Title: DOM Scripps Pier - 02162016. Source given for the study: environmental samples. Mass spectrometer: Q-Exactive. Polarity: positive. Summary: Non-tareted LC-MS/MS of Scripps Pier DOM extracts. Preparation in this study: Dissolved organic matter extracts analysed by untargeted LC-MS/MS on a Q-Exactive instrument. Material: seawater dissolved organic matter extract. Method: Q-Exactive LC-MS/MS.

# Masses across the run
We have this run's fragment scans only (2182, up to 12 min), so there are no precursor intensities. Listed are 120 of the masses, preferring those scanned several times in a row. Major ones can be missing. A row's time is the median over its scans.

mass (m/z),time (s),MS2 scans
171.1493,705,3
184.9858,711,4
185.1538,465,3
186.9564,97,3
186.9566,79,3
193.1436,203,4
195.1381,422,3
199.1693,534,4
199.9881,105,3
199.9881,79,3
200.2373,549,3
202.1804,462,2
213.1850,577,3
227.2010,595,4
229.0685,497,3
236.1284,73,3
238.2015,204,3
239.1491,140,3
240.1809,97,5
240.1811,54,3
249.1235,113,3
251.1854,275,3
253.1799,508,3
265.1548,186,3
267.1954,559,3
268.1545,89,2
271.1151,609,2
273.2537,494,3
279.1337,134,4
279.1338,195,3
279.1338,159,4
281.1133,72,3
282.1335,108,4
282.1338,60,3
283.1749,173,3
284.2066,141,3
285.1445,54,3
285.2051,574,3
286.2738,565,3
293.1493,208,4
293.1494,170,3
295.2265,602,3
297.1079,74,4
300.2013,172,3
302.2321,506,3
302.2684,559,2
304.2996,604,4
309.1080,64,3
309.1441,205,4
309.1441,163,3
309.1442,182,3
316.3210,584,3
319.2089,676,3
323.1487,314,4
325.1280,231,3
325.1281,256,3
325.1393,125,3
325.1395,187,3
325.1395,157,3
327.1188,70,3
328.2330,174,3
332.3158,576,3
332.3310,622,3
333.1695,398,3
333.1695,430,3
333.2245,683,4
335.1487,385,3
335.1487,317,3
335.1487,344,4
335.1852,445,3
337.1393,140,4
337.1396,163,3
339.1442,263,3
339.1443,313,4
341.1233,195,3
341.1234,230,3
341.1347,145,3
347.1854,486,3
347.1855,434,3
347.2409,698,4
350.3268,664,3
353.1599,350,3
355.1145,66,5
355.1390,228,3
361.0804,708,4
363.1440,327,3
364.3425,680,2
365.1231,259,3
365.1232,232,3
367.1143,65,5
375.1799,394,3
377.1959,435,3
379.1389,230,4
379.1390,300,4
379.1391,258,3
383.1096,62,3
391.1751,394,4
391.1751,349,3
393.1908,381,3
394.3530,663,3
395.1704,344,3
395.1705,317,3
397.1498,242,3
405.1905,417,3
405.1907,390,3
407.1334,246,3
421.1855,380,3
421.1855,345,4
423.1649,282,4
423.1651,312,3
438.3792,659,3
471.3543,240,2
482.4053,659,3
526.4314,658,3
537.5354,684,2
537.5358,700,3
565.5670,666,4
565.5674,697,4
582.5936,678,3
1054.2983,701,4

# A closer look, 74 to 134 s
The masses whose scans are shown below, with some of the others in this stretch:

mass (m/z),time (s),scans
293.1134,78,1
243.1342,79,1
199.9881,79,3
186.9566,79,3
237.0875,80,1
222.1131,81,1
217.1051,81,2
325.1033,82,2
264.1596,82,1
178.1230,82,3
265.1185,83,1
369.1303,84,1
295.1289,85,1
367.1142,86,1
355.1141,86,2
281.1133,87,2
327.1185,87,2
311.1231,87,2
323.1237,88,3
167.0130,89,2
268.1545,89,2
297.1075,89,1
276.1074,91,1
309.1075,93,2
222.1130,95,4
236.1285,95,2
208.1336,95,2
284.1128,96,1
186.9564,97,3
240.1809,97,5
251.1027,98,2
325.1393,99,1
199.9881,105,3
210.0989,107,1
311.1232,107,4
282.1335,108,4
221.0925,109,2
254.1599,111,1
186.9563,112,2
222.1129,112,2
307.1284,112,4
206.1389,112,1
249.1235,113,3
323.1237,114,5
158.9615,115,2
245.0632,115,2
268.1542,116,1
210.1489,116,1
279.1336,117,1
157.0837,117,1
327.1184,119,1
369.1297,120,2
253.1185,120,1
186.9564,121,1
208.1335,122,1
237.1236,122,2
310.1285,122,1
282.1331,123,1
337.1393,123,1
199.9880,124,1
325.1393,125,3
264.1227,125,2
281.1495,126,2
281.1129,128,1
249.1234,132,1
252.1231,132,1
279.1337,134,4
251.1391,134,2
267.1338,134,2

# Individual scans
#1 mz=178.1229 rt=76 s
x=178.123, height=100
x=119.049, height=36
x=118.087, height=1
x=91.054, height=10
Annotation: Ion formula C11H16NO+; adduct and structure open.
Fragment ions: 91.054 = C7H7+ (loss of C4H9NO); 119.049 = C8H7O+ (loss of C3H9N); 178.123 = C11H16NO+ (precursor)
Chance of each structure for C11H16NO [M]+: trimethyl(phenacyl)azanium, C[N+](C)(C)CC(=O)c1ccccc1 0.28; (2-formylphenyl)methyl-trimethylazanium, C[N+](C)(C)Cc1ccccc1C=O 0.18; [(E)-2-(4-hydroxyphenyl)ethenyl]-trimethylazanium, C[N+](C)(C)C=Cc1ccc(O)cc1 0.13; trimethyl-(4-methylbenzoyl)azanium, Cc1ccc(C(=O)[N+](C)(C)C)cc1 0.05; something else 0.36

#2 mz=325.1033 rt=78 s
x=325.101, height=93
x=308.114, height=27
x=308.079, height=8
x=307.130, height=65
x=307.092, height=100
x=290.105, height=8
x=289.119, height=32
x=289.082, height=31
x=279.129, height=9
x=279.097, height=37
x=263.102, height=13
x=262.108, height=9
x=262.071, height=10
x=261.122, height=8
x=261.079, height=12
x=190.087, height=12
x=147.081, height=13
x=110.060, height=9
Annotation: Ion formula C14H17N2O7+; adduct and structure open. Likely class: Carboxylic acids and derivatives.
Fragment ions: 110.060 = C6H8NO+; 147.081 = C10H11O+ (loss of C4H6N2O6); 190.087 = C11H12NO2+ (loss of C3H5NO5); 262.071 = C13H12NO5+ (loss of CH5NO2); 263.102 = C13H15N2O4+ (loss of CH2O3); 279.097 = C13H15N2O5+ (loss of CH2O2); 289.082 = C14H13N2O5+ (loss of 2 H2O); 307.092 = C14H15N2O6+ (loss of H2O); 325.101 = C14H17N2O7+ (precursor)

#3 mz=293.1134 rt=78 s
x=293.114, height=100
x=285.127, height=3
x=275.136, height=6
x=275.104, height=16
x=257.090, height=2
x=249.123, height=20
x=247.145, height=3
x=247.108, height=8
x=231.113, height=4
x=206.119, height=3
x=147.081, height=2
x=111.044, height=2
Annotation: Ion formula C14H17N2O5+; adduct and structure open.
Fragment ions: 111.044 = C6H7O2+ (loss of C8H10N2O3); 147.081 = C10H11O+ (loss of C4H6N2O4); 231.113 = C13H15N2O2+ (loss of CH2O3); 247.108 = C13H15N2O3+ (loss of CH2O2); 249.123 = C13H17N2O3+ (loss of CO2); 275.104 = C14H15N2O4+ (loss of H2O); 293.114 = C14H17N2O5+ (precursor)

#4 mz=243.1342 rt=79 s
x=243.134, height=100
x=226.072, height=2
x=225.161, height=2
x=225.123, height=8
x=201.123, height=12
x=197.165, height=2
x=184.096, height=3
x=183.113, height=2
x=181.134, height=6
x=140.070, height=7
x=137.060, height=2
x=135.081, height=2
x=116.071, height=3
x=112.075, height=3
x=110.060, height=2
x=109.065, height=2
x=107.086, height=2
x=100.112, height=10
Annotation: Ion C11H19N2O4+, likely [M+H]+ of C11H18N2O4; structure open. Likely class: Carboxylic acids and derivatives.
Fragment ions: 100.112 = C6H14N+ (loss of C5H5NO4); 107.086 = C8H11+ (loss of C3H8N2O4); 109.065 = C7H9O+ (loss of C4H10N2O3); 110.060 = C6H8NO+ (loss of C5H11NO3); 112.075 = C6H10NO+ (loss of C5H9NO3); 116.071 = C5H10NO2+ (loss of C6H9NO2); 135.081 = C9H11O+ (loss of C2H8N2O3); 137.060 = C8H9O2+ (loss of C3H10N2O2); 140.070 = C7H10NO2+ (loss of C4H9NO2); 181.134 = C10H17N2O+ (loss of CH2O3); 183.113 = C9H15N2O2+ (loss of C2H4O2); 201.123 = C9H17N2O3+ (loss of C2H2O); 225.123 = C11H17N2O3+ (loss of H2O); 243.134 = C11H19N2O4+ (precursor)

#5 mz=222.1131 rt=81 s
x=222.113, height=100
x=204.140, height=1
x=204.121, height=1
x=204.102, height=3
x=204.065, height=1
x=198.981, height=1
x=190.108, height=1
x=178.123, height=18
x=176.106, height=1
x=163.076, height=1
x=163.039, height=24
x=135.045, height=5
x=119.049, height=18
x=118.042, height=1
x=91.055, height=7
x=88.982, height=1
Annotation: Ion formula C12H16NO3+; adduct and structure open.
Fragment ions: 91.055 = C7H7+ (loss of C5H9NO3); 119.049 = C8H7O+ (loss of C4H9NO2); 135.045 = C8H7O2+ (loss of C4H9NO); 163.039 = C9H7O3+ (loss of C3H9N); 163.076 = C10H11O2+ (loss of C2H5NO); 176.106 = C11H14NO+ (loss of CH2O2); 178.123 = C11H16NO+ (loss of CO2); 204.102 = C12H14NO2+ (loss of H2O); 222.113 = C12H16NO3+ (precursor)

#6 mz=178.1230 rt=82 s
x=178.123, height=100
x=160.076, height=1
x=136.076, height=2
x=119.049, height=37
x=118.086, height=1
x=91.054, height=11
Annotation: Ion formula C11H16NO+; adduct and structure open.
Fragment ions: 91.054 = C7H7+ (loss of C4H9NO); 119.049 = C8H7O+ (loss of C3H9N); 136.076 = C8H10NO+ (loss of C3H6); 178.123 = C11H16NO+ (precursor)
Chance of each structure for C11H16NO [M]+: trimethyl(phenacyl)azanium, C[N+](C)(C)CC(=O)c1ccccc1 0.28; (2-formylphenyl)methyl-trimethylazanium, C[N+](C)(C)Cc1ccccc1C=O 0.18; [(E)-2-(4-hydroxyphenyl)ethenyl]-trimethylazanium, C[N+](C)(C)C=Cc1ccc(O)cc1 0.13; trimethyl-(4-methylbenzoyl)azanium, Cc1ccc(C(=O)[N+](C)(C)C)cc1 0.05; something else 0.36

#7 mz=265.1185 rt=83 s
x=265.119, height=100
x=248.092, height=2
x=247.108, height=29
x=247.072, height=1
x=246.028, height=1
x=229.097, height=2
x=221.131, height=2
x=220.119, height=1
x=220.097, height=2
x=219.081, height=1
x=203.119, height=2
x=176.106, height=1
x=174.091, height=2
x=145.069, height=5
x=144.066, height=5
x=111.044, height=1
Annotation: Ion formula C13H17N2O4+; adduct and structure open.
Fragment ions: 144.066 = C6H10NO3+ (loss of C7H7NO); 174.091 = C11H12NO+ (loss of C2H5NO3); 203.119 = C12H15N2O+ (loss of CH2O3); 220.097 = C12H14NO3+ (loss of CH3NO); 229.097 = C13H13N2O2+ (loss of 2 H2O); 247.108 = C13H15N2O3+ (loss of H2O); 248.092 = C13H14NO4+ (loss of NH3); 265.119 = C13H17N2O4+ (precursor)

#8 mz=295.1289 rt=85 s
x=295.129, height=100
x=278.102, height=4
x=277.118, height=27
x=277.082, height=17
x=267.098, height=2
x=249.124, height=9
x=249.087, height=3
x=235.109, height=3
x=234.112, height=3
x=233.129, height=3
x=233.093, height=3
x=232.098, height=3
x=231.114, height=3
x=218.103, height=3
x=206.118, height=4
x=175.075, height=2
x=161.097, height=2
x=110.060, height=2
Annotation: Ion formula C14H19N2O5+; adduct and structure open.
Fragment ions: 110.060 = C6H8NO+ (loss of C8H11NO4); 161.097 = C11H13O+ (loss of C3H6N2O4); 175.075 = C11H11O2+ (loss of C3H8N2O3); 206.118 = C12H16NO2+ (loss of C2H3NO3); 218.103 = C9H16NO5+ (loss of C5H3N); 232.098 = C13H14NO3+ (loss of CH5NO2); 233.093 = C12H13N2O3+ (loss of C2H6O2); 233.129 = C13H17N2O2+ (loss of CH2O3); 249.087 = C12H13N2O4+ (loss of C2H6O); 249.124 = C13H17N2O3+ (loss of CH2O2); 267.098 = C12H15N2O5+ (loss of C2H4); 277.118 = C14H17N2O4+ (loss of H2O); 278.102 = C14H16NO5+ (loss of NH3); 295.129 = C14H19N2O5+ (precursor)

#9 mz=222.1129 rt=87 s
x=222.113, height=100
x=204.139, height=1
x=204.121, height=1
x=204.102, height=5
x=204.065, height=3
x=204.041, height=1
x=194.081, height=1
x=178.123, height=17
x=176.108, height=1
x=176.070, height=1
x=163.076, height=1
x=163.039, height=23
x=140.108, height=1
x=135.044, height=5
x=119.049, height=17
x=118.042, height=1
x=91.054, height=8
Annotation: Ion formula C12H16NO3+; adduct and structure open.
Fragment ions: 91.054 = C7H7+ (loss of C5H9NO3); 119.049 = C8H7O+ (loss of C4H9NO2); 135.044 = C8H7O2+ (loss of C4H9NO); 163.039 = C9H7O3+ (loss of C3H9N); 163.076 = C10H11O2+ (loss of C2H5NO); 176.070 = C10H10NO2+ (loss of C2H6O); 176.108 = C11H14NO+ (loss of CH2O2); 178.123 = C11H16NO+ (loss of CO2); 194.081 = C10H12NO3+ (loss of C2H4); 204.102 = C12H14NO2+ (loss of H2O); 222.113 = C12H16NO3+ (precursor)

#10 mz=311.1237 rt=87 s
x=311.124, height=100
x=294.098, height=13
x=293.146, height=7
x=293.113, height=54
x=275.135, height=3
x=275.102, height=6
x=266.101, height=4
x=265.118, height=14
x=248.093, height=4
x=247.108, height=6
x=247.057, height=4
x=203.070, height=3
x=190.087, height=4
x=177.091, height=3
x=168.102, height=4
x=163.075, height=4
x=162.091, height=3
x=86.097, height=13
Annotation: Ion C14H19N2O6+, likely [M+H]+ of C14H18N2O6; structure open. Likely class: Carboxylic acids and derivatives.
Fragment ions: 86.097 = C5H12N+; 162.091 = C10H12NO+ (loss of C4H7NO5); 163.075 = C10H11O2+ (loss of C4H8N2O4); 168.102 = C9H14NO2+ (loss of C5H5NO4); 177.091 = C11H13O2+ (loss of C3H6N2O4); 190.087 = C11H12NO2+ (loss of C3H7NO4); 203.070 = C12H11O3+ (loss of C2H8N2O3); 247.108 = C13H15N2O3+ (loss of CH2O2 + H2O); 248.093 = C13H14NO4+ (loss of CH5NO2); 265.118 = C13H17N2O4+ (loss of CH2O2); 275.102 = C14H15N2O4+ (loss of 2 H2O); 293.113 = C14H17N2O5+ (loss of H2O); 294.098 = C14H16NO6+ (loss of NH3); 311.124 = C14H19N2O6+ (precursor)

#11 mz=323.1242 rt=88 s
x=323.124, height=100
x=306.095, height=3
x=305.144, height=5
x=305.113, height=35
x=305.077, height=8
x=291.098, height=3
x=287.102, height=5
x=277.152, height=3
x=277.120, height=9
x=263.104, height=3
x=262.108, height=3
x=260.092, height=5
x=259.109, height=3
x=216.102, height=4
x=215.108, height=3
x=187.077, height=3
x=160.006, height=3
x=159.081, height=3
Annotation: Ion formula C15H19N2O6+; adduct and structure open.
Fragment ions: 159.081 = C11H11O+ (loss of C4H8N2O5); 215.108 = C14H15O2+ (loss of CH4N2O4); 216.102 = C13H14NO2+ (loss of C2H5NO4); 260.092 = C14H14NO4+ (loss of CH5NO2); 262.108 = C14H16NO4+ (loss of CH3NO2); 263.104 = C13H15N2O4+ (loss of C2H4O2); 277.120 = C14H17N2O4+ (loss of CH2O2); 287.102 = C15H15N2O4+ (loss of 2 H2O); 291.098 = C14H15N2O5+ (loss of CH4O); 305.113 = C15H17N2O5+ (loss of H2O); 323.124 = C15H19N2O6+ (precursor)

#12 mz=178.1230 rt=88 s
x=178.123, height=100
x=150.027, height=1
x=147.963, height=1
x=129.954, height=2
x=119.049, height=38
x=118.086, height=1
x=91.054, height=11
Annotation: Ion formula C11H16NO+; adduct and structure open.
Fragment ions: 91.054 = C7H7+ (loss of C4H9NO); 119.049 = C8H7O+ (loss of C3H9N); 178.123 = C11H16NO+ (precursor)
Chance of each structure for C11H16NO [M]+: trimethyl(phenacyl)azanium, C[N+](C)(C)CC(=O)c1ccccc1 0.21; something else 0.79

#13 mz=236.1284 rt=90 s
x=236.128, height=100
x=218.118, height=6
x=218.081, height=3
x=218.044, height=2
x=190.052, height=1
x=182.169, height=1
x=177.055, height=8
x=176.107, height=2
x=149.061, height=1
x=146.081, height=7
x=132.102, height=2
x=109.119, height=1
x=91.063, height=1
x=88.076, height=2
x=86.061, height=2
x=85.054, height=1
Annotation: Ion formula C13H18NO3+; adduct and structure open.
Fragment ions: 86.061 = C4H8NO+ (loss of C9H10O2); 88.076 = C4H10NO+ (loss of C9H8O2); 132.102 = C6H14NO2+ (loss of C7H4O); 146.081 = C6H12NO3+ (loss of C7H6); 176.107 = C11H14NO+ (loss of C2H4O2); 177.055 = C10H9O3+ (loss of C3H9N); 218.118 = C13H16NO2+ (loss of H2O); 236.128 = C13H18NO3+ (precursor)

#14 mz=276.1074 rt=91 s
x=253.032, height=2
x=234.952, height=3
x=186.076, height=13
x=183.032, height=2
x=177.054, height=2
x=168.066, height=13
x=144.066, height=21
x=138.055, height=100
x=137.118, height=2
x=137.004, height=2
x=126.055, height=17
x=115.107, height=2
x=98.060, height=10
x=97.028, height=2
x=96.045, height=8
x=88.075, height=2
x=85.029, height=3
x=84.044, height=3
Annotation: Likely N-Acetylmuramic Acid, CC(=O)NC1C(O)OC(CO)C(O)C1OC(C)C(=O)O (C11H19NO8, [M+H-H2O]+). Likely class: Organooxygen compounds.
Fragment ions: 96.045 = C5H6NO+ (loss of C6H12O6); 98.060 = C5H8NO+ (loss of C6H10O6); 126.055 = C6H8NO2+ (loss of C5H10O5); 138.055 = C7H8NO2+ (loss of C4H10O5); 144.066 = C6H10NO3+ (loss of C5H8O4); 168.066 = C8H10NO3+ (loss of C3H8O4); 186.076 = C8H12NO4+ (loss of C3H6O3)
Chance of each structure: N-Acetylmuramic Acid, CC(=O)NC1C(O)OC(CO)C(O)C1OC(C)C(=O)O as [M+H-H2O]+ 0.77; CC(O)=NC1C2OCC(O2)C(O)C1OC(C)C(=O)O as [M+H]+ 0.13; something else 0.10

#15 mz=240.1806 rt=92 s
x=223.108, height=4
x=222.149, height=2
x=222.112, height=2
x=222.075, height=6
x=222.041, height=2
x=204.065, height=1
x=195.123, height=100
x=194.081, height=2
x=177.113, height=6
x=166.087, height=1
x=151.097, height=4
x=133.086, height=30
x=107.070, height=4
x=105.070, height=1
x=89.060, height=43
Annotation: Ion C10H26NO5+, likely [M+NH4]+ of C10H22O5; structure open. Likely class: Organooxygen compounds.
Fragment ions: 89.060 = C4H9O2+; 107.070 = C4H11O3+ (loss of C6H15NO2); 177.113 = C8H17O4+; 195.123 = C8H19O5+ (loss of C2H7N)
Chance of each structure for C10H22O5 [M+NH4]+: 3,6,9,12-Tetraoxatetradecan-1-ol, CCOCCOCCOCCOCCO 0.43; something else 0.57

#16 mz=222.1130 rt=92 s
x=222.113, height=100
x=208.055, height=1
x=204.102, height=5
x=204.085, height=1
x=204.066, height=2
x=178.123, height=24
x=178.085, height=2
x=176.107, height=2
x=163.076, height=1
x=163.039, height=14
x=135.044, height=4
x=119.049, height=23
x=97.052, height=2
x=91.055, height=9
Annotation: Ion formula C12H16NO3+; adduct and structure open.
Fragment ions: 91.055 = C7H7+ (loss of C5H9NO3); 119.049 = C8H7O+ (loss of C4H9NO2); 135.044 = C8H7O2+ (loss of C4H9NO); 163.039 = C9H7O3+ (loss of C3H9N); 163.076 = C10H11O2+ (loss of C2H5NO); 176.107 = C11H14NO+ (loss of CH2O2); 178.123 = C11H16NO+ (loss of CO2); 204.102 = C12H14NO2+ (loss of H2O); 222.113 = C12H16NO3+ (precursor)

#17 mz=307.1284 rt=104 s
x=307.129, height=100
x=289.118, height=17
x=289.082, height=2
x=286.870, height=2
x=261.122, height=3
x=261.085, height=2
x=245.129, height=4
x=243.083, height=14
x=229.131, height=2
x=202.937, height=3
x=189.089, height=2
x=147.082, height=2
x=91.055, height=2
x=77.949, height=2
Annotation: Best ion formula, uncertain: C15H19N2O5+. This scan alone may not settle the call.

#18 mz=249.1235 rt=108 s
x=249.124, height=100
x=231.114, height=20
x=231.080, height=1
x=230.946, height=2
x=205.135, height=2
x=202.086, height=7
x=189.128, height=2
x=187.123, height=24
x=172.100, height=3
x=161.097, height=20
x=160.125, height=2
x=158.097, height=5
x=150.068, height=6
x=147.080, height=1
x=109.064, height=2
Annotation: Ion formula C13H17N2O3+; adduct and structure open.
Fragment ions: 109.064 = C7H9O+ (loss of C6H8N2O2); 147.080 = C10H11O+ (loss of C3H6N2O2); 150.068 = C9H10O2+•; 158.097 = C11H12N+ (loss of C2H5NO3); 161.097 = C11H13O+ (loss of C2H4N2O2); 172.100 = C11H12N2+•; 187.123 = C12H15N2+ (loss of CH2O3); 202.086 = C12H12NO2+ (loss of CH5NO); 205.135 = C12H17N2O+ (loss of CO2); 231.114 = C13H15N2O2+ (loss of H2O); 249.124 = C13H17N2O3+ (precursor)

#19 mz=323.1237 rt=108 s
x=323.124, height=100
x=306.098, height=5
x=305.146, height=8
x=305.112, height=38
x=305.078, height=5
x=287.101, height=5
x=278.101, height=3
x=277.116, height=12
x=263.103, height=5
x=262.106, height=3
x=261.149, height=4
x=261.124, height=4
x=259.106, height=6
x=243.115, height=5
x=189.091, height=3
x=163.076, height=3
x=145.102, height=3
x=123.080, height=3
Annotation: Ion formula C15H19N2O6+; adduct and structure open.
Fragment ions: 123.080 = C8H11O+; 145.102 = C11H13+ (loss of C4H6N2O6); 163.076 = C10H11O2+ (loss of C5H8N2O4); 189.091 = C12H13O2+ (loss of C3H6N2O4); 259.106 = C11H17NO6+•; 261.124 = C14H17N2O3+ (loss of CH2O3); 263.103 = C13H15N2O4+ (loss of C2H4O2); 305.112 = C15H17N2O5+ (loss of H2O); 306.098 = C15H16NO6+ (loss of NH3); 323.124 = C15H19N2O6+ (precursor)

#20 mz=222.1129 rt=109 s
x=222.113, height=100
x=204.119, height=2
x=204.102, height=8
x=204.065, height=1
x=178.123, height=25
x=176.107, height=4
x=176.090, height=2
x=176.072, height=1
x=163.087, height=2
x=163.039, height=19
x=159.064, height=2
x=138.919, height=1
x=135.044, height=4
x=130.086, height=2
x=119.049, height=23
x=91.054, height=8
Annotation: Ion formula C12H16NO3+; adduct and structure open.
Fragment ions: 91.054 = C7H7+ (loss of C5H9NO3); 119.049 = C8H7O+ (loss of C4H9NO2); 130.086 = C6H12NO2+ (loss of C6H4O); 135.044 = C8H7O2+ (loss of C4H9NO); 163.039 = C9H7O3+ (loss of C3H9N); 176.107 = C11H14NO+ (loss of CH2O2); 178.123 = C11H16NO+ (loss of CO2); 204.102 = C12H14NO2+ (loss of H2O); 222.113 = C12H16NO3+ (precursor)

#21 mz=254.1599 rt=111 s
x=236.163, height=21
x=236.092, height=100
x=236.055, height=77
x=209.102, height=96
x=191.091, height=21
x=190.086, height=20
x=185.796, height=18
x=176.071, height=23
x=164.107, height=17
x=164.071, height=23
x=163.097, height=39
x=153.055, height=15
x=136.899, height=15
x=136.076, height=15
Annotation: Neutral losses: C2H7N to 209.102, C3H9NO2 to 163.097. Low-mass fragments fit 163.097 C7H15O4+, 136.076 C8H10NO+. Often a marker: 136.076 (tyrosine immonium); isomers are possible.

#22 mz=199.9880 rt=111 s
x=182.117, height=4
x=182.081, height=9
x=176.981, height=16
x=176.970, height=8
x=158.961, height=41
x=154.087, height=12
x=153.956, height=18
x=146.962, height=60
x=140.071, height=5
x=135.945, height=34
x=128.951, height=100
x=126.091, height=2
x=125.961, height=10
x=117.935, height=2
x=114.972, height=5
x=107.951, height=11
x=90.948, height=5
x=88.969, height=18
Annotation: Reads as inorganic or metal-containing ion.

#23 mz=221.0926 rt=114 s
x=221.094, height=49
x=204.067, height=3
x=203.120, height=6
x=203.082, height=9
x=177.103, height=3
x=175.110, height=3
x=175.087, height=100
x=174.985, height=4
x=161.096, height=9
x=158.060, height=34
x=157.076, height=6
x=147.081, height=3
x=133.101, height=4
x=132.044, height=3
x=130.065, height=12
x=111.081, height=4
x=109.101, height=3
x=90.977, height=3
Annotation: Tentatively Oxindolylalanine, NC(CC1C(=O)Nc2ccccc21)C(=O)O (C11H12N2O3, [M+H]+).
Fragment ions: 130.065 = C9H8N+ (loss of C2H5NO3); 157.076 = C10H9N2+ (loss of CH2O2 + H2O); 158.060 = C10H8NO+ (loss of CH5NO2); 175.087 = C10H11N2O+ (loss of CH2O2); 203.082 = C11H11N2O2+ (loss of H2O); 221.094 = C11H13N2O3+ (precursor)
Chance of each structure for C11H12N2O3 [M+H]+: Oxindolylalanine, NC(CC1C(=O)Nc2ccccc21)C(=O)O 0.61; O=C(O)C1CC2c3ccccc3NOC2N1 0.04; 2-(3-amino-2-oxo-3,4-dihydro-1H-quinolin-4-yl)acetic acid, NC1C(=O)Nc2ccccc2C1CC(=O)O 0.04; O=C(O)C1CC2(O)c3ccccc3NC2N1 0.03; something else 0.28

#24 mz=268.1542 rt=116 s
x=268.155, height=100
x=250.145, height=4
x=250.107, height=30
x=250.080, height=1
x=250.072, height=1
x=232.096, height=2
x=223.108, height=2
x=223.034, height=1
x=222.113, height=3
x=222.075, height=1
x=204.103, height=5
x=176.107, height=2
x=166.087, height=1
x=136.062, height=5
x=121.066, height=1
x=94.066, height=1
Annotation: Ion formula C14H22NO4+; adduct and structure open. This ion alone may not settle the call.

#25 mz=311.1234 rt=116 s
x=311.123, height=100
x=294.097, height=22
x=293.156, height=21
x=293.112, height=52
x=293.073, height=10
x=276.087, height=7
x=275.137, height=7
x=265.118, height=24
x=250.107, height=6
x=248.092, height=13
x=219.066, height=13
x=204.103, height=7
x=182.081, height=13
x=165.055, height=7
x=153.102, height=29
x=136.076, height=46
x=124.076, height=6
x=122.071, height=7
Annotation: Ion C14H19N2O6+, likely [M+H]+ of C14H18N2O6; structure open.
Fragment ions: 124.076 = C7H10NO+ (loss of C7H9NO5); 136.076 = C8H10NO+ (loss of C6H9NO5); 153.102 = C8H13N2O+ (loss of C6H6O5); 165.055 = C9H9O3+ (loss of C5H10N2O3); 182.081 = C9H12NO3+ (loss of C5H7NO3); 204.103 = C12H14NO2+ (loss of C2H5NO4); 219.066 = C12H11O4+ (loss of C2H8N2O2); 248.092 = C13H14NO4+ (loss of CH5NO2); 250.107 = C13H16NO4+ (loss of CH3NO2); 265.118 = C13H17N2O4+ (loss of CH2O2); 276.087 = C14H14NO5+ (loss of H2O + NH3); 294.097 = C14H16NO6+ (loss of NH3); 311.123 = C14H19N2O6+ (precursor)

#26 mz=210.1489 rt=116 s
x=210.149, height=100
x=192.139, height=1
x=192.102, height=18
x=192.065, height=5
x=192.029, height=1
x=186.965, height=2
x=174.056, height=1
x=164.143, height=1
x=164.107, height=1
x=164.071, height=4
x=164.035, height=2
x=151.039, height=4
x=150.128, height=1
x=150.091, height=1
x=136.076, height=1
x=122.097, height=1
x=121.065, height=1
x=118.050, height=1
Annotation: Ion formula C12H20NO2+; adduct and structure open. This scan alone may not settle the call.

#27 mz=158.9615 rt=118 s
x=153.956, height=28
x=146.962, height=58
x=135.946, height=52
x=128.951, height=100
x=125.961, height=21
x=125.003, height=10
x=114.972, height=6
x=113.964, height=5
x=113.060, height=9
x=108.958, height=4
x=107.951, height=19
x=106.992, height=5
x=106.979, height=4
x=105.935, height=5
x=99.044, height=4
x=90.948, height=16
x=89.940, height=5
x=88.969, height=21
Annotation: Reads as salt cluster ion.

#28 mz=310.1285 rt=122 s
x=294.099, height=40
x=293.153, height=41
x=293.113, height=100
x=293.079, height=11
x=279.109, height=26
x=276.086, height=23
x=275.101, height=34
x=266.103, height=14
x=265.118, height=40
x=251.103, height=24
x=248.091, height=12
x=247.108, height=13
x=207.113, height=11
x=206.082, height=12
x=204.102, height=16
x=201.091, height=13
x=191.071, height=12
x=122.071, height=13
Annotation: Low-mass fragments fit 122.071 C6H8N3+.

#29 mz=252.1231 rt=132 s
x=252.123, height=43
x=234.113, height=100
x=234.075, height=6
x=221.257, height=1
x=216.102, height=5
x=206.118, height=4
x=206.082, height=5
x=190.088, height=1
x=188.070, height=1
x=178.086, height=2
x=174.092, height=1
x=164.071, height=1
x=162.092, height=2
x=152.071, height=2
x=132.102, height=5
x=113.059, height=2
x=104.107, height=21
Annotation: Ion C13H18NO4+, likely [M+H]+ of C13H17NO4; structure open. This scan alone may not settle the call.
Fragment ions: 104.107 = C5H14NO+ (loss of C8H4O3); 132.102 = C6H14NO2+ (loss of C7H4O2); 206.082 = C11H12NO3+ (loss of C2H6O); 216.102 = C13H14NO2+ (loss of 2 H2O); 234.113 = C13H16NO3+ (loss of H2O); 252.123 = C13H18NO4+ (precursor)

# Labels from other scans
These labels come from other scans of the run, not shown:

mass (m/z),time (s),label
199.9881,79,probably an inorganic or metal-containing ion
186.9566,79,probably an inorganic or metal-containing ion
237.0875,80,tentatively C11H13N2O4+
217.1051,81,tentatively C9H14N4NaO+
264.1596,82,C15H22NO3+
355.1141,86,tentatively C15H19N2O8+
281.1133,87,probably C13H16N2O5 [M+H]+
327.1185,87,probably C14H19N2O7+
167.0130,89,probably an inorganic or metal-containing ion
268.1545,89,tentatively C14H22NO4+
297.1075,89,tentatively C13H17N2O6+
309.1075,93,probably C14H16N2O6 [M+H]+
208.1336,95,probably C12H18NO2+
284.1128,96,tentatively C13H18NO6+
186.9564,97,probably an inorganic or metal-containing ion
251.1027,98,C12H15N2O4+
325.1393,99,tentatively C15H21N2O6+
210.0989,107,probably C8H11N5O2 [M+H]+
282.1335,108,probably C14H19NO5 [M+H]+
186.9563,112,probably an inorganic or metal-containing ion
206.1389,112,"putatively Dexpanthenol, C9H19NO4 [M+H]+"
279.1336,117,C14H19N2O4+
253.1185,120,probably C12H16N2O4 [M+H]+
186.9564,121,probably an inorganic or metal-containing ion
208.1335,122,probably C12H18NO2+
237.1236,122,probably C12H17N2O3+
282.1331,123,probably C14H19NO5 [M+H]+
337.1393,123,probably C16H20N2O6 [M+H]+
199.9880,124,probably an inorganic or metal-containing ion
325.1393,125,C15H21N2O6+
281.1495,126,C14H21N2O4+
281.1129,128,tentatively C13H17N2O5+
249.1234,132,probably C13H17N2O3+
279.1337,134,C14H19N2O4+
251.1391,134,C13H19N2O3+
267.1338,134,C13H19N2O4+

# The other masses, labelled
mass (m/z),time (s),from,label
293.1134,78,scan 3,C14H17N2O5+
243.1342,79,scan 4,probably C11H18N2O4 [M+H]+
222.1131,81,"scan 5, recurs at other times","C12H16NO3+ (perhaps background, or a peak's tail)"
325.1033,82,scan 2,C14H17N2O7+
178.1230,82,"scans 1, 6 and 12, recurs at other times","C11H16NO+ (perhaps background, or a peak's tail)"
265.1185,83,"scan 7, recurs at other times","C13H17N2O4+ (perhaps background, or a peak's tail)"
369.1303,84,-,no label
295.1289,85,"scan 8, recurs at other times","C14H19N2O5+ (perhaps background, or a peak's tail)"
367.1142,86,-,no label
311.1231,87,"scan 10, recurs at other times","probably C14H18N2O6 [M+H]+ (perhaps background, or a peak's tail)"
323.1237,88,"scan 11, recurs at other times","C15H19N2O6+ (perhaps background, or a peak's tail)"
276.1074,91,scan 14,"likely N-Acetylmuramic Acid, C11H19NO8 [M+H-H2O]+"
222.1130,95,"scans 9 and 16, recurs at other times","C12H16NO3+ (perhaps background, or a peak's tail)"
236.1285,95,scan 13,C13H18NO3+
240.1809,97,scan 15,probably C10H22O5 [M+NH4]+
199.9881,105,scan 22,probably an inorganic or metal-containing ion
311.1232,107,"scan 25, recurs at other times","probably C14H18N2O6 [M+H]+ (perhaps background, or a peak's tail)"
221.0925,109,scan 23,"tentatively Oxindolylalanine, C11H12N2O3 [M+H]+"
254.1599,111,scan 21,no label
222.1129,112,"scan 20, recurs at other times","C12H16NO3+ (perhaps background, or a peak's tail)"
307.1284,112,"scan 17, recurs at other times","tentatively C15H19N2O5+ (perhaps background, or a peak's tail)"
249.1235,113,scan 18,C13H17N2O3+
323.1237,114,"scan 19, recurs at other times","C15H19N2O6+ (perhaps background, or a peak's tail)"
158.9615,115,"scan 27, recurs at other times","probably a salt cluster ion (perhaps background, or a peak's tail)"
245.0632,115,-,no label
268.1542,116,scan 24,probably C14H22NO4+
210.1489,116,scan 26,probably C12H20NO2+
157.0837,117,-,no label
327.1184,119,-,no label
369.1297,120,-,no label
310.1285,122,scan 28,no label
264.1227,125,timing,probably [M+H-H2O]+ of the molecule that gives 282.1331 (C14H19NO5)
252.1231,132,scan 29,probably C13H17NO4 [M+H]+

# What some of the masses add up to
- At 123 s, 2 masses probably come from one molecule, C14H19NO5: 282.1331 [M+H]+ and 264.1227 [M+H-H2O]+.